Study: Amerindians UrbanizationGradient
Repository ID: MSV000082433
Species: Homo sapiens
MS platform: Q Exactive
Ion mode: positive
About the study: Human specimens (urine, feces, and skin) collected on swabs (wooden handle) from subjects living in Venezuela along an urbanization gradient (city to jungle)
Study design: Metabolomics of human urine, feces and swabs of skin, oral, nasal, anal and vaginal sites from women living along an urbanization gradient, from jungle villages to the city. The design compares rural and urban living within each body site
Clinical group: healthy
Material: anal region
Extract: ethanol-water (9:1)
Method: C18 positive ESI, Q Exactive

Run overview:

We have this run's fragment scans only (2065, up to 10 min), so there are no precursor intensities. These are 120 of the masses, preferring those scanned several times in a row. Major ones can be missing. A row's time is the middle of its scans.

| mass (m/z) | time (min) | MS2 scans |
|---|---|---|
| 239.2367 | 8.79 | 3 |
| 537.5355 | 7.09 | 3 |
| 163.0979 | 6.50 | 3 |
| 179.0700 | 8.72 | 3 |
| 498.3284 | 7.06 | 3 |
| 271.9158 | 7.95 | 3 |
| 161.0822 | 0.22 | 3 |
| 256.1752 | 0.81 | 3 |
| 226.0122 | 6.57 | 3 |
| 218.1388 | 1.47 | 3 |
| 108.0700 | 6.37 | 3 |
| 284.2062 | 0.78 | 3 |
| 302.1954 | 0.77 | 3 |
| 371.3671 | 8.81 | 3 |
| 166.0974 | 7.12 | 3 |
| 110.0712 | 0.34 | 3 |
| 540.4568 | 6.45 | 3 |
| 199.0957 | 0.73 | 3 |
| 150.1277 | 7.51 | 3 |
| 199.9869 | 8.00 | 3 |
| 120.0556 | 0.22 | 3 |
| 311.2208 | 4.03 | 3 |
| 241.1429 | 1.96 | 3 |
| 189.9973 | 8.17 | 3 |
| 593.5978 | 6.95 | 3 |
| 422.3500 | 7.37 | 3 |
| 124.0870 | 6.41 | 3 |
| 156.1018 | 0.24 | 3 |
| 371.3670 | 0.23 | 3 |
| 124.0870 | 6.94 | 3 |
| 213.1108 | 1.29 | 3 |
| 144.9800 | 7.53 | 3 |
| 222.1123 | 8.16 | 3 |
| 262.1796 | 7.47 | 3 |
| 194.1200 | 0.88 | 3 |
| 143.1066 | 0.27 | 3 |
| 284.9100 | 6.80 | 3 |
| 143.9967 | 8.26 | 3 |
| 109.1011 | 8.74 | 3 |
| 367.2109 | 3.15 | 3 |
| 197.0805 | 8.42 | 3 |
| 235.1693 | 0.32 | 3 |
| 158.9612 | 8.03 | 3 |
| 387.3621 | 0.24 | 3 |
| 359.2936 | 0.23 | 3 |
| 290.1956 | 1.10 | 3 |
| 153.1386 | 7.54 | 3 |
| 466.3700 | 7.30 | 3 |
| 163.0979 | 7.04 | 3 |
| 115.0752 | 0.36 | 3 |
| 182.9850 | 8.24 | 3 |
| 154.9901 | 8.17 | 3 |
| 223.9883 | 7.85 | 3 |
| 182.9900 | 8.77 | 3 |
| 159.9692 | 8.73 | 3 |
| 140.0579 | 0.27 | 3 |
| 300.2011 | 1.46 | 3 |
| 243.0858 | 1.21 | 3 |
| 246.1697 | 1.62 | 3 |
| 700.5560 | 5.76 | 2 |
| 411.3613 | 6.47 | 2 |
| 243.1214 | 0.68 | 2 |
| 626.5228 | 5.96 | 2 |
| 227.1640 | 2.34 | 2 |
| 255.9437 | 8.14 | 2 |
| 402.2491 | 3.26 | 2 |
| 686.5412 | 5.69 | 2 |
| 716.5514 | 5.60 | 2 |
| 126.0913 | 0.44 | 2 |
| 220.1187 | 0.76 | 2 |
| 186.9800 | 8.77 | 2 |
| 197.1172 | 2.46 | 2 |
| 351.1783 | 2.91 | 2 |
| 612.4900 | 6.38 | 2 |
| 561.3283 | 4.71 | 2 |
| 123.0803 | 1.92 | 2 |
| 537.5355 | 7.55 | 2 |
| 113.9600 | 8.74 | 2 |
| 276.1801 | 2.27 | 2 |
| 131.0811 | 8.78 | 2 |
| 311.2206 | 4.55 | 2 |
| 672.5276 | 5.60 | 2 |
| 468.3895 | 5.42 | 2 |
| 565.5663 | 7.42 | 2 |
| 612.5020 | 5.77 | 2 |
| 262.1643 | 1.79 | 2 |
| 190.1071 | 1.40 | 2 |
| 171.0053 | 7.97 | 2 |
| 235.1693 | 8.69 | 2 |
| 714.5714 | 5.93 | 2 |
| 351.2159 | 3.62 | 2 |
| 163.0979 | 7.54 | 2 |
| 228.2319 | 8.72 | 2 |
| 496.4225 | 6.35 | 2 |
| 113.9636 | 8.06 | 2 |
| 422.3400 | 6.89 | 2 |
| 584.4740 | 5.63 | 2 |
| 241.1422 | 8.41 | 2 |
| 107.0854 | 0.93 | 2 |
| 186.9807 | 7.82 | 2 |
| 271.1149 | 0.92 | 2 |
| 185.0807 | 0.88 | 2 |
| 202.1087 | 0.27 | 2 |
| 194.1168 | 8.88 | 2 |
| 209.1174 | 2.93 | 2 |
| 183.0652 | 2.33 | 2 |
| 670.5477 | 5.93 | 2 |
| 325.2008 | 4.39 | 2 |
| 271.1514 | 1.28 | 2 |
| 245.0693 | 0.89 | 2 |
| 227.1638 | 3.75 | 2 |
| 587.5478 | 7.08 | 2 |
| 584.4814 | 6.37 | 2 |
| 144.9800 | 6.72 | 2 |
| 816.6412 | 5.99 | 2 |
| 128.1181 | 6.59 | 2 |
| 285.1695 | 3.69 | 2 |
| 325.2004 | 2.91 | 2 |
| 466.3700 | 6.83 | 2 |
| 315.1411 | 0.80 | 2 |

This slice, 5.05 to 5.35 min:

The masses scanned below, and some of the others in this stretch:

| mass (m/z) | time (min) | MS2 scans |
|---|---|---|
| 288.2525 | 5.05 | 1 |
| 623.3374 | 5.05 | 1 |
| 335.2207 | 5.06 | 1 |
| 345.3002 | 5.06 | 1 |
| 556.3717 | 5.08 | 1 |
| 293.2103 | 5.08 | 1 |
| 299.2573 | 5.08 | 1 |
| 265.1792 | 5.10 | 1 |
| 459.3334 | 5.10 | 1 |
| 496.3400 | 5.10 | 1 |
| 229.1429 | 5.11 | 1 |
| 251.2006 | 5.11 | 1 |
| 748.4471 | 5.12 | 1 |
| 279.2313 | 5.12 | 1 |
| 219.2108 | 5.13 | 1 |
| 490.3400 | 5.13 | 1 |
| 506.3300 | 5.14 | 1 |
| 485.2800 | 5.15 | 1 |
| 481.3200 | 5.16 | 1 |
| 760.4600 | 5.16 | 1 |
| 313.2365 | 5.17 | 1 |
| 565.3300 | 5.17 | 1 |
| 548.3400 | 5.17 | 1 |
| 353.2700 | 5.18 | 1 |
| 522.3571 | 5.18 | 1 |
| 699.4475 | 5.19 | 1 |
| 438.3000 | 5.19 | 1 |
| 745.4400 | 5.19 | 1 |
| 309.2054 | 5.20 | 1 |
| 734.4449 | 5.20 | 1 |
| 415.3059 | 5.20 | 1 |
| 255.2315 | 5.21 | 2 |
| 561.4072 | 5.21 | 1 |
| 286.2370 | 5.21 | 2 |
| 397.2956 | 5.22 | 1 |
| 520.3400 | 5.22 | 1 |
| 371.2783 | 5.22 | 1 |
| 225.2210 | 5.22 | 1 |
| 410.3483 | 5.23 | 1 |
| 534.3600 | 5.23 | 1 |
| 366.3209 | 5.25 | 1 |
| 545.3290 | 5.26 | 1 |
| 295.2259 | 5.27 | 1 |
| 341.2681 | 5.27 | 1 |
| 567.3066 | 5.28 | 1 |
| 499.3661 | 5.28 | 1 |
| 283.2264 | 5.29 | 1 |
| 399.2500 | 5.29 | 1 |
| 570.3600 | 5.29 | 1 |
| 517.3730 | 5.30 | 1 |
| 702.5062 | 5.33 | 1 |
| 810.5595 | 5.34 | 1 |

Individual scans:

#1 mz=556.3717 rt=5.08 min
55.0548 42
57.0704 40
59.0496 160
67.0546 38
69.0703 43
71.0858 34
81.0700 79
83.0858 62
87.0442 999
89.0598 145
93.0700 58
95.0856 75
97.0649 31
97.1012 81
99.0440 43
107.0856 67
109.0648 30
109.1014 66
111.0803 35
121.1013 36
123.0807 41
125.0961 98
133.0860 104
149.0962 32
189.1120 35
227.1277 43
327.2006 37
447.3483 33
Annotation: Fragments with one fitting formula: 133.0860 C6H13O3+, 97.1012 C7H13+, 89.0598 C4H9O2+, 87.0442 C4H7O2+, 59.0496 C3H7O+. No confident formula. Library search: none.

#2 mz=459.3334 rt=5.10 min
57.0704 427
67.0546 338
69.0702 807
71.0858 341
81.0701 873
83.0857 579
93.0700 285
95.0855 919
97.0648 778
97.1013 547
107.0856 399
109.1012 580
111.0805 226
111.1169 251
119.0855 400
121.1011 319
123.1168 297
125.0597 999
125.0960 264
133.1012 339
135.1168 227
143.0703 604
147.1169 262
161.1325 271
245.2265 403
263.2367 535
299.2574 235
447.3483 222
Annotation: Fragments with one fitting formula: 125.0597 C7H9O2+, 97.0648 C6H9O+, 95.0855 C7H11+, 81.0701 C6H9+, 69.0702 C5H9+. Candidate ion formulas, none certain: C26H43N4O3+, score 0.29; C25H47O7+, score 0.11. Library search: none.

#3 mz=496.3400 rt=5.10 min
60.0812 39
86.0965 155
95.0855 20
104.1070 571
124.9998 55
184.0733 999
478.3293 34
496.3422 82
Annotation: Fragments are those of a lysophosphatidylcholine. Mass fits LPC 16:0, C24H50NO7P, as [M+H]+.

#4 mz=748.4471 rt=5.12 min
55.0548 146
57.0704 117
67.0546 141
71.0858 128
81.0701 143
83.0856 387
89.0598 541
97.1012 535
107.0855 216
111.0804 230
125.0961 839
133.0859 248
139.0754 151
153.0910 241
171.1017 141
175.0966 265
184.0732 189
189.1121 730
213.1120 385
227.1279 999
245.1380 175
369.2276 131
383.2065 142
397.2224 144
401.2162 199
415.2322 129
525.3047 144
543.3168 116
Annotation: Fragments with one fitting formula: 133.0859 C6H13O3+, 107.0855 C8H11+, 97.1012 C7H13+, 89.0598 C4H9O2+, 83.0856 C6H11+. Possible markers: 133.0859 (polyethylene glycol unit), 89.0598 (polyethylene glycol unit). Candidate ion formulas, none certain: C37H66NO14+, score 0.56. Top candidate: [M+NH4]+ of C37H62O14. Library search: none.

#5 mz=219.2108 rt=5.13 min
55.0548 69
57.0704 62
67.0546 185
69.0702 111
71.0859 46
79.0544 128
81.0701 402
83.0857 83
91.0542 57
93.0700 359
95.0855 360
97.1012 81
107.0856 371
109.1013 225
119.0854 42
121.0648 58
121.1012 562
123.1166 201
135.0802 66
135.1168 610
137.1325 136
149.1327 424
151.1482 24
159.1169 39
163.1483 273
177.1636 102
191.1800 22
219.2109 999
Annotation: Ion formula C16H27+; adduct and structure open. Confidence 1.00.

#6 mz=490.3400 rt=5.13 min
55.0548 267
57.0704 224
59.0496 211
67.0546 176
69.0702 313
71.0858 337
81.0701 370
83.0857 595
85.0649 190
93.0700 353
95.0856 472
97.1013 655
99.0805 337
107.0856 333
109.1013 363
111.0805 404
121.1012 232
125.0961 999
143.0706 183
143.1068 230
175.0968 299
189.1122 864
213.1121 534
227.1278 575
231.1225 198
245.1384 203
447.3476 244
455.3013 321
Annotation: Fragments with one fitting formula: 111.0805 C7H11O+, 97.1013 C7H13+, 95.0856 C7H11+, 83.0857 C6H11+, 81.0701 C6H9+. No confident formula. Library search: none.

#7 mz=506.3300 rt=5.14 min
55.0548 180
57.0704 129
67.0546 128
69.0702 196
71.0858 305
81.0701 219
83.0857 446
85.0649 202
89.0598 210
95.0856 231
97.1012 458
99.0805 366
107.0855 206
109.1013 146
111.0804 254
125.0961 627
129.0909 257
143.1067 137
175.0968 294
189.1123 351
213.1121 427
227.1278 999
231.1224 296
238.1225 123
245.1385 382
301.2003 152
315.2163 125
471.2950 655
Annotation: Precursor loses H2O + NH3 to 471.2950. C25H48NO9+; most likely C25H44O9 as [M+NH4]+. No structure assigned. Confidence 0.72.

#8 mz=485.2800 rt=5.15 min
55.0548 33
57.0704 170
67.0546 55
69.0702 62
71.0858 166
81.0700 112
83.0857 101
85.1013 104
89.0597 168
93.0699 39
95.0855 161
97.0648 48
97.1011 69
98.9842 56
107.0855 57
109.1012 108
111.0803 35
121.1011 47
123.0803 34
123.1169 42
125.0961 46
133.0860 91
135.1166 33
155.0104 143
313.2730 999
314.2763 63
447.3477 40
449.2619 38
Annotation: Fragments with one fitting formula: 95.0855 C7H11+, 89.0597 C4H9O2+, 81.0700 C6H9+, 71.0858 C5H11+, 57.0704 C4H9+. Possible markers: 89.0597 (polyethylene glycol unit). No confident formula. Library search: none.

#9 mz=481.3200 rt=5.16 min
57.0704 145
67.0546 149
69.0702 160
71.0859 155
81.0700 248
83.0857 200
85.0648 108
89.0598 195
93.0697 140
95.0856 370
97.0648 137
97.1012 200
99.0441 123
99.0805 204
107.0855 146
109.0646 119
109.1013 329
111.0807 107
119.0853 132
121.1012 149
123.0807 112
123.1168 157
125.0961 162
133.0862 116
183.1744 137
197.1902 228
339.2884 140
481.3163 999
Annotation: Fragments with one fitting formula: 109.1013 C8H13+, 99.0805 C6H11O+, 97.1012 C7H13+, 95.0856 C7H11+, 81.0700 C6H9+. No confident formula. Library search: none.

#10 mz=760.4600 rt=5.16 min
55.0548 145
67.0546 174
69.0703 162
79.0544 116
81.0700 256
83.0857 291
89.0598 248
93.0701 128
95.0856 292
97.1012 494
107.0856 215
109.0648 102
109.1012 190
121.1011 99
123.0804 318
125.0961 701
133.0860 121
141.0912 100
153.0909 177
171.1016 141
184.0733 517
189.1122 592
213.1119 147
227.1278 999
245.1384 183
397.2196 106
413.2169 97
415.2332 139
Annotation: Fragments with one fitting formula: 97.1012 C7H13+, 95.0856 C7H11+, 89.0598 C4H9O2+, 83.0857 C6H11+, 81.0700 C6H9+. Possible markers: 89.0598 (polyethylene glycol unit). No confident formula. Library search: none.

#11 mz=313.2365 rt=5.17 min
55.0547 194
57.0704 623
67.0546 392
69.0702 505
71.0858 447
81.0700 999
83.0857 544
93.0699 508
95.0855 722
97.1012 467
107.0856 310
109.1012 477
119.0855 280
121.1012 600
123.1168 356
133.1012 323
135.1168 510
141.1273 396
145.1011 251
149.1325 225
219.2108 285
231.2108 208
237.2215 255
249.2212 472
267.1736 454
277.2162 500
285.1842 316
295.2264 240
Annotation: Level 3: related to the [M+H-H2O]+ ion of 8-hydroxy-8-(3-octyloxiran-2-yl)octanoic acid, CCCCCCCCC1OC1C(O)CCCCCCC(=O)O, with +O (+15.9949 Da). That gives C18H33O4+. The link is tentative.

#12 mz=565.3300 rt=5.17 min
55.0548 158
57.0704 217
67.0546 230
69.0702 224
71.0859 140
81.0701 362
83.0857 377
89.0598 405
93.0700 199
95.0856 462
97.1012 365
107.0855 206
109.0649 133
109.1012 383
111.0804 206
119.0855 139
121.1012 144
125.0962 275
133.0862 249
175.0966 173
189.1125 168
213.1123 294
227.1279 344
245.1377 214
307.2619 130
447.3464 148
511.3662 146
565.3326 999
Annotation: Fragments with one fitting formula: 109.1012 C8H13+, 97.1012 C7H13+, 95.0856 C7H11+, 89.0598 C4H9O2+, 83.0857 C6H11+. Possible markers: 89.0598 (polyethylene glycol unit). Candidate ion formulas, none certain: C31H50O7P+, score 0.57. Top candidate: [M+H]+ of C31H49O7P. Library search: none.

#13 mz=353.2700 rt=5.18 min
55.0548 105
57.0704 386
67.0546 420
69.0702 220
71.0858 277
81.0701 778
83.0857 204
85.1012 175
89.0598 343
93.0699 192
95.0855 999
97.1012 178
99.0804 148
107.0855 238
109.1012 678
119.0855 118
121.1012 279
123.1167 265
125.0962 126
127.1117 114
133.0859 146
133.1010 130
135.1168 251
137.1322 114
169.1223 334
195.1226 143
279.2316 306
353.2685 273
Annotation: Ion formula C21H37O4+; adduct and structure open. Confidence 1.00.

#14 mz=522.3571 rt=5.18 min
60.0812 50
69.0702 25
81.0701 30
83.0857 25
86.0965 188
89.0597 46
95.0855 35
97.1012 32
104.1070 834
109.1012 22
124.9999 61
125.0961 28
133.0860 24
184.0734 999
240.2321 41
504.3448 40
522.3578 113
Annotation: LPC 18:1, C26H52NO7P, [M+H]+; lysophosphatidylcholine by its class-specific fragments.

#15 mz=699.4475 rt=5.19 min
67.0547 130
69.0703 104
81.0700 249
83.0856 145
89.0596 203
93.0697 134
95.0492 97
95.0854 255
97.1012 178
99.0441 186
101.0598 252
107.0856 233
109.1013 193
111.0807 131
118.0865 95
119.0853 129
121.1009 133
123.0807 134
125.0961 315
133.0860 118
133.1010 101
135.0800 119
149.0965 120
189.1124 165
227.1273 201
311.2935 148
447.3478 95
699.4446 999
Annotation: Fragments with one fitting formula: 107.0856 C8H11+, 101.0598 C5H9O2+, 95.0854 C7H11+, 89.0596 C4H9O2+, 81.0700 C6H9+. Possible markers: 89.0596 (polyethylene glycol unit). No confident formula. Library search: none.

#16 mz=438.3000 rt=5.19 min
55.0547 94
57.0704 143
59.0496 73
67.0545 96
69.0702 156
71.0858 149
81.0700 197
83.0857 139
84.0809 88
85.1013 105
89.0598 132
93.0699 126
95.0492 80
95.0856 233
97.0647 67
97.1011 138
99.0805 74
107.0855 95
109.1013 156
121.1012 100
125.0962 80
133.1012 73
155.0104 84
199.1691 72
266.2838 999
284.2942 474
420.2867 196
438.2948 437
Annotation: Tentatively the lipid LPE O-16:1 (C21H44NO6P, [M+H]+). This scan alone may not settle the call. Confidence 0.70.

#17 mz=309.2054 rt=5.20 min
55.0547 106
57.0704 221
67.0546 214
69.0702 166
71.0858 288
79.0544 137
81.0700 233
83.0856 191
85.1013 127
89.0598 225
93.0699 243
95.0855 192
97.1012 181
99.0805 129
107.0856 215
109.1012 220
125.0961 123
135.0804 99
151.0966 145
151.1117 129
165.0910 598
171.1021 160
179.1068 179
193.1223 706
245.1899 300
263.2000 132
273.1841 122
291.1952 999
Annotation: Ion formula C18H29O4+; adduct and structure open. Confidence 0.99.

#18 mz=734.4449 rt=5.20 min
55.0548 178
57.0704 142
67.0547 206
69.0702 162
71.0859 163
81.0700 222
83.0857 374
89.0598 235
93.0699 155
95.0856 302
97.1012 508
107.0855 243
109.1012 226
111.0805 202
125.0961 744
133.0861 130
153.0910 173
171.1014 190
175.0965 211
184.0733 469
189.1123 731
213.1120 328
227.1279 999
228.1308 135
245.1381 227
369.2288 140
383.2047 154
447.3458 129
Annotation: Fragments with one fitting formula: 107.0855 C8H11+, 97.1012 C7H13+, 95.0856 C7H11+, 89.0598 C4H9O2+, 83.0857 C6H11+. Possible markers: 89.0598 (polyethylene glycol unit). Candidate ion formulas, none certain: C40H64NO11+, score 0.15; C33H69NO14P+, score 0.11. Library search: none.

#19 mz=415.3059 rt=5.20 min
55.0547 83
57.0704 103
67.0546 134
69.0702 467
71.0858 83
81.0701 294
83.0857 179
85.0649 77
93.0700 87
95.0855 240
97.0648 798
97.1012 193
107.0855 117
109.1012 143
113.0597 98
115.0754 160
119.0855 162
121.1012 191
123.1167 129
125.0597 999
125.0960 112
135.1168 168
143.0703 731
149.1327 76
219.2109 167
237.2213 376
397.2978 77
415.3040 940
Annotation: Ion formula probably C23H43O6+. This ion alone may not settle the call. Confidence 0.60.

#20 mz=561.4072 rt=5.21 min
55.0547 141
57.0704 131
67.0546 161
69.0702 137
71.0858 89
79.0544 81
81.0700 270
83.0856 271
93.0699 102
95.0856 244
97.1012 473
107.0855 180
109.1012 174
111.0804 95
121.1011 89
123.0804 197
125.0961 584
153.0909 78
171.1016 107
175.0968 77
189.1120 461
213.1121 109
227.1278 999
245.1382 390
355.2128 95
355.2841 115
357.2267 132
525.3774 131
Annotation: Fragments with one fitting formula: 107.0855 C8H11+, 97.1012 C7H13+, 95.0856 C7H11+, 83.0856 C6H11+, 81.0700 C6H9+. No confident formula. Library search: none.

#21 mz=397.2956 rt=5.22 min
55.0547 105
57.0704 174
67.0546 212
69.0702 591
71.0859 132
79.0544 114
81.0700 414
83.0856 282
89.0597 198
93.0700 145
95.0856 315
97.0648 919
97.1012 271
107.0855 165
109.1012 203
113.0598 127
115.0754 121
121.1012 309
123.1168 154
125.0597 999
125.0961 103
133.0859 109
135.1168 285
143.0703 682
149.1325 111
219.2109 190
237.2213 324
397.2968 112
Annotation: Ion formula probably C23H41O5+. Confidence 0.79.

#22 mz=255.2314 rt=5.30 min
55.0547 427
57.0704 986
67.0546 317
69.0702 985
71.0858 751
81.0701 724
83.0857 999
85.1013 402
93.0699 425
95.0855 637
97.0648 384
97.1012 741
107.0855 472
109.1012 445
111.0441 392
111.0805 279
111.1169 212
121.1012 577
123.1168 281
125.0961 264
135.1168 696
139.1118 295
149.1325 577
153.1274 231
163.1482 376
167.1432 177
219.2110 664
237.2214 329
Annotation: Ion formula C16H31O2+; adduct and structure open. Confidence 1.00. Class: Fatty Acyls.

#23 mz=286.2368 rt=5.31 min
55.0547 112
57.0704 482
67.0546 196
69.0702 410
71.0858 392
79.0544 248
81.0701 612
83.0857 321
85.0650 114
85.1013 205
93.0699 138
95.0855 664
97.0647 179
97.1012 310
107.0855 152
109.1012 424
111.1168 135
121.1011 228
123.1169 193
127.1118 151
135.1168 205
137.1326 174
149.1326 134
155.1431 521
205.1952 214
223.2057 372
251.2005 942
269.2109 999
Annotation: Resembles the [M+NH4]+ spectrum of Neodihydroprotolichesterinic acid (CC1C(=O)OC(CCCCCCCCCC(C)(C)C)C1C(=O)O, m/z 344.2795); the precursor differs by -C3H6O. Formula C16H28O3, [M+NH4]+. The scaffold is a hypothesis.

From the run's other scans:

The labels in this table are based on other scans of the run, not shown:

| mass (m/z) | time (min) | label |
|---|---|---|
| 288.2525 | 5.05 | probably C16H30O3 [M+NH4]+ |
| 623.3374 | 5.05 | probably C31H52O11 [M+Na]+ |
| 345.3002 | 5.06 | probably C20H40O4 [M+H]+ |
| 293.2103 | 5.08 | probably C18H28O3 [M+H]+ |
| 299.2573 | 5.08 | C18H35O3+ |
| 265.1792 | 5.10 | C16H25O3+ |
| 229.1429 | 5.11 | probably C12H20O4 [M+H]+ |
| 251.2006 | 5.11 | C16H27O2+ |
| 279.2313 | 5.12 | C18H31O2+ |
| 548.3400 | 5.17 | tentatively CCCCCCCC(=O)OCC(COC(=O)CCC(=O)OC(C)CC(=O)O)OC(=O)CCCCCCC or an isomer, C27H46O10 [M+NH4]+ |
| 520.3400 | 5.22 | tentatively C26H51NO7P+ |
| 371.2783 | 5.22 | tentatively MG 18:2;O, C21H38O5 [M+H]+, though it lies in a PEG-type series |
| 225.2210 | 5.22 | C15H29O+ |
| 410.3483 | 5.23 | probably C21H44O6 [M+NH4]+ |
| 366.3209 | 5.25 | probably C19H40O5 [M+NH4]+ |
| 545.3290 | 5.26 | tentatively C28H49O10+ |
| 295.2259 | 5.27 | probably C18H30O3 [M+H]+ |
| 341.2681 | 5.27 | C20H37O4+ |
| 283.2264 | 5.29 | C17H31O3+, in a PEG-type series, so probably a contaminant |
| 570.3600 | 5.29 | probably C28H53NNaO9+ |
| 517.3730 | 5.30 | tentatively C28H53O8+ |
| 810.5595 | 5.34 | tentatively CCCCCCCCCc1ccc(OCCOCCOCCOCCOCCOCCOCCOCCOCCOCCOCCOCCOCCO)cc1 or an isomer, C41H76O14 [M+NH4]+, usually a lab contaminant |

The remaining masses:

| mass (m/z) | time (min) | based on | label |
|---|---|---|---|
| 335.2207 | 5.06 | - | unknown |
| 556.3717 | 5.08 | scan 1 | unknown |
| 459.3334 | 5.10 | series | likely a PEG-type polymer or detergent, in a series 44.026 Da apart in neutral mass |
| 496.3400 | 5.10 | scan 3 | LPC 16:0, C24H50NO7P [M+H]+ |
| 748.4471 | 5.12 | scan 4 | unknown |
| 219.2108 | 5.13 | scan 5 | C16H27+ |
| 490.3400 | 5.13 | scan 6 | unknown |
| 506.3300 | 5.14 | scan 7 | probably C25H44O9 [M+NH4]+ |
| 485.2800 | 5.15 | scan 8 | unknown |
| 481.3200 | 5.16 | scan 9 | unknown |
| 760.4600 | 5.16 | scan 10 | unknown |
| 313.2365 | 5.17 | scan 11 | C18H33O4+ |
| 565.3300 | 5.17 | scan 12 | unknown |
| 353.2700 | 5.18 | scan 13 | C21H37O4+ |
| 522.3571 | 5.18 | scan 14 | LPC 18:1, C26H52NO7P [M+H]+ |
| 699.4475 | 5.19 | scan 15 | unknown |
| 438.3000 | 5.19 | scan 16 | tentatively LPE O-16:1, C21H44NO6P [M+H]+ |
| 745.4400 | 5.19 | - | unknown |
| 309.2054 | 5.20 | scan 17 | C18H29O4+ |
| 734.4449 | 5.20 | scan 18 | unknown |
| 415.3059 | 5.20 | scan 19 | tentatively C23H43O6+, in a PEG-type series, so probably a contaminant |
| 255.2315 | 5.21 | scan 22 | C16H31O2+ |
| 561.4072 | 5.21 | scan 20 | unknown |
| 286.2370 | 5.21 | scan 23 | probably C16H28O3 [M+NH4]+ |
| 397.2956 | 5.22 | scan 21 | tentatively C23H41O5+ |
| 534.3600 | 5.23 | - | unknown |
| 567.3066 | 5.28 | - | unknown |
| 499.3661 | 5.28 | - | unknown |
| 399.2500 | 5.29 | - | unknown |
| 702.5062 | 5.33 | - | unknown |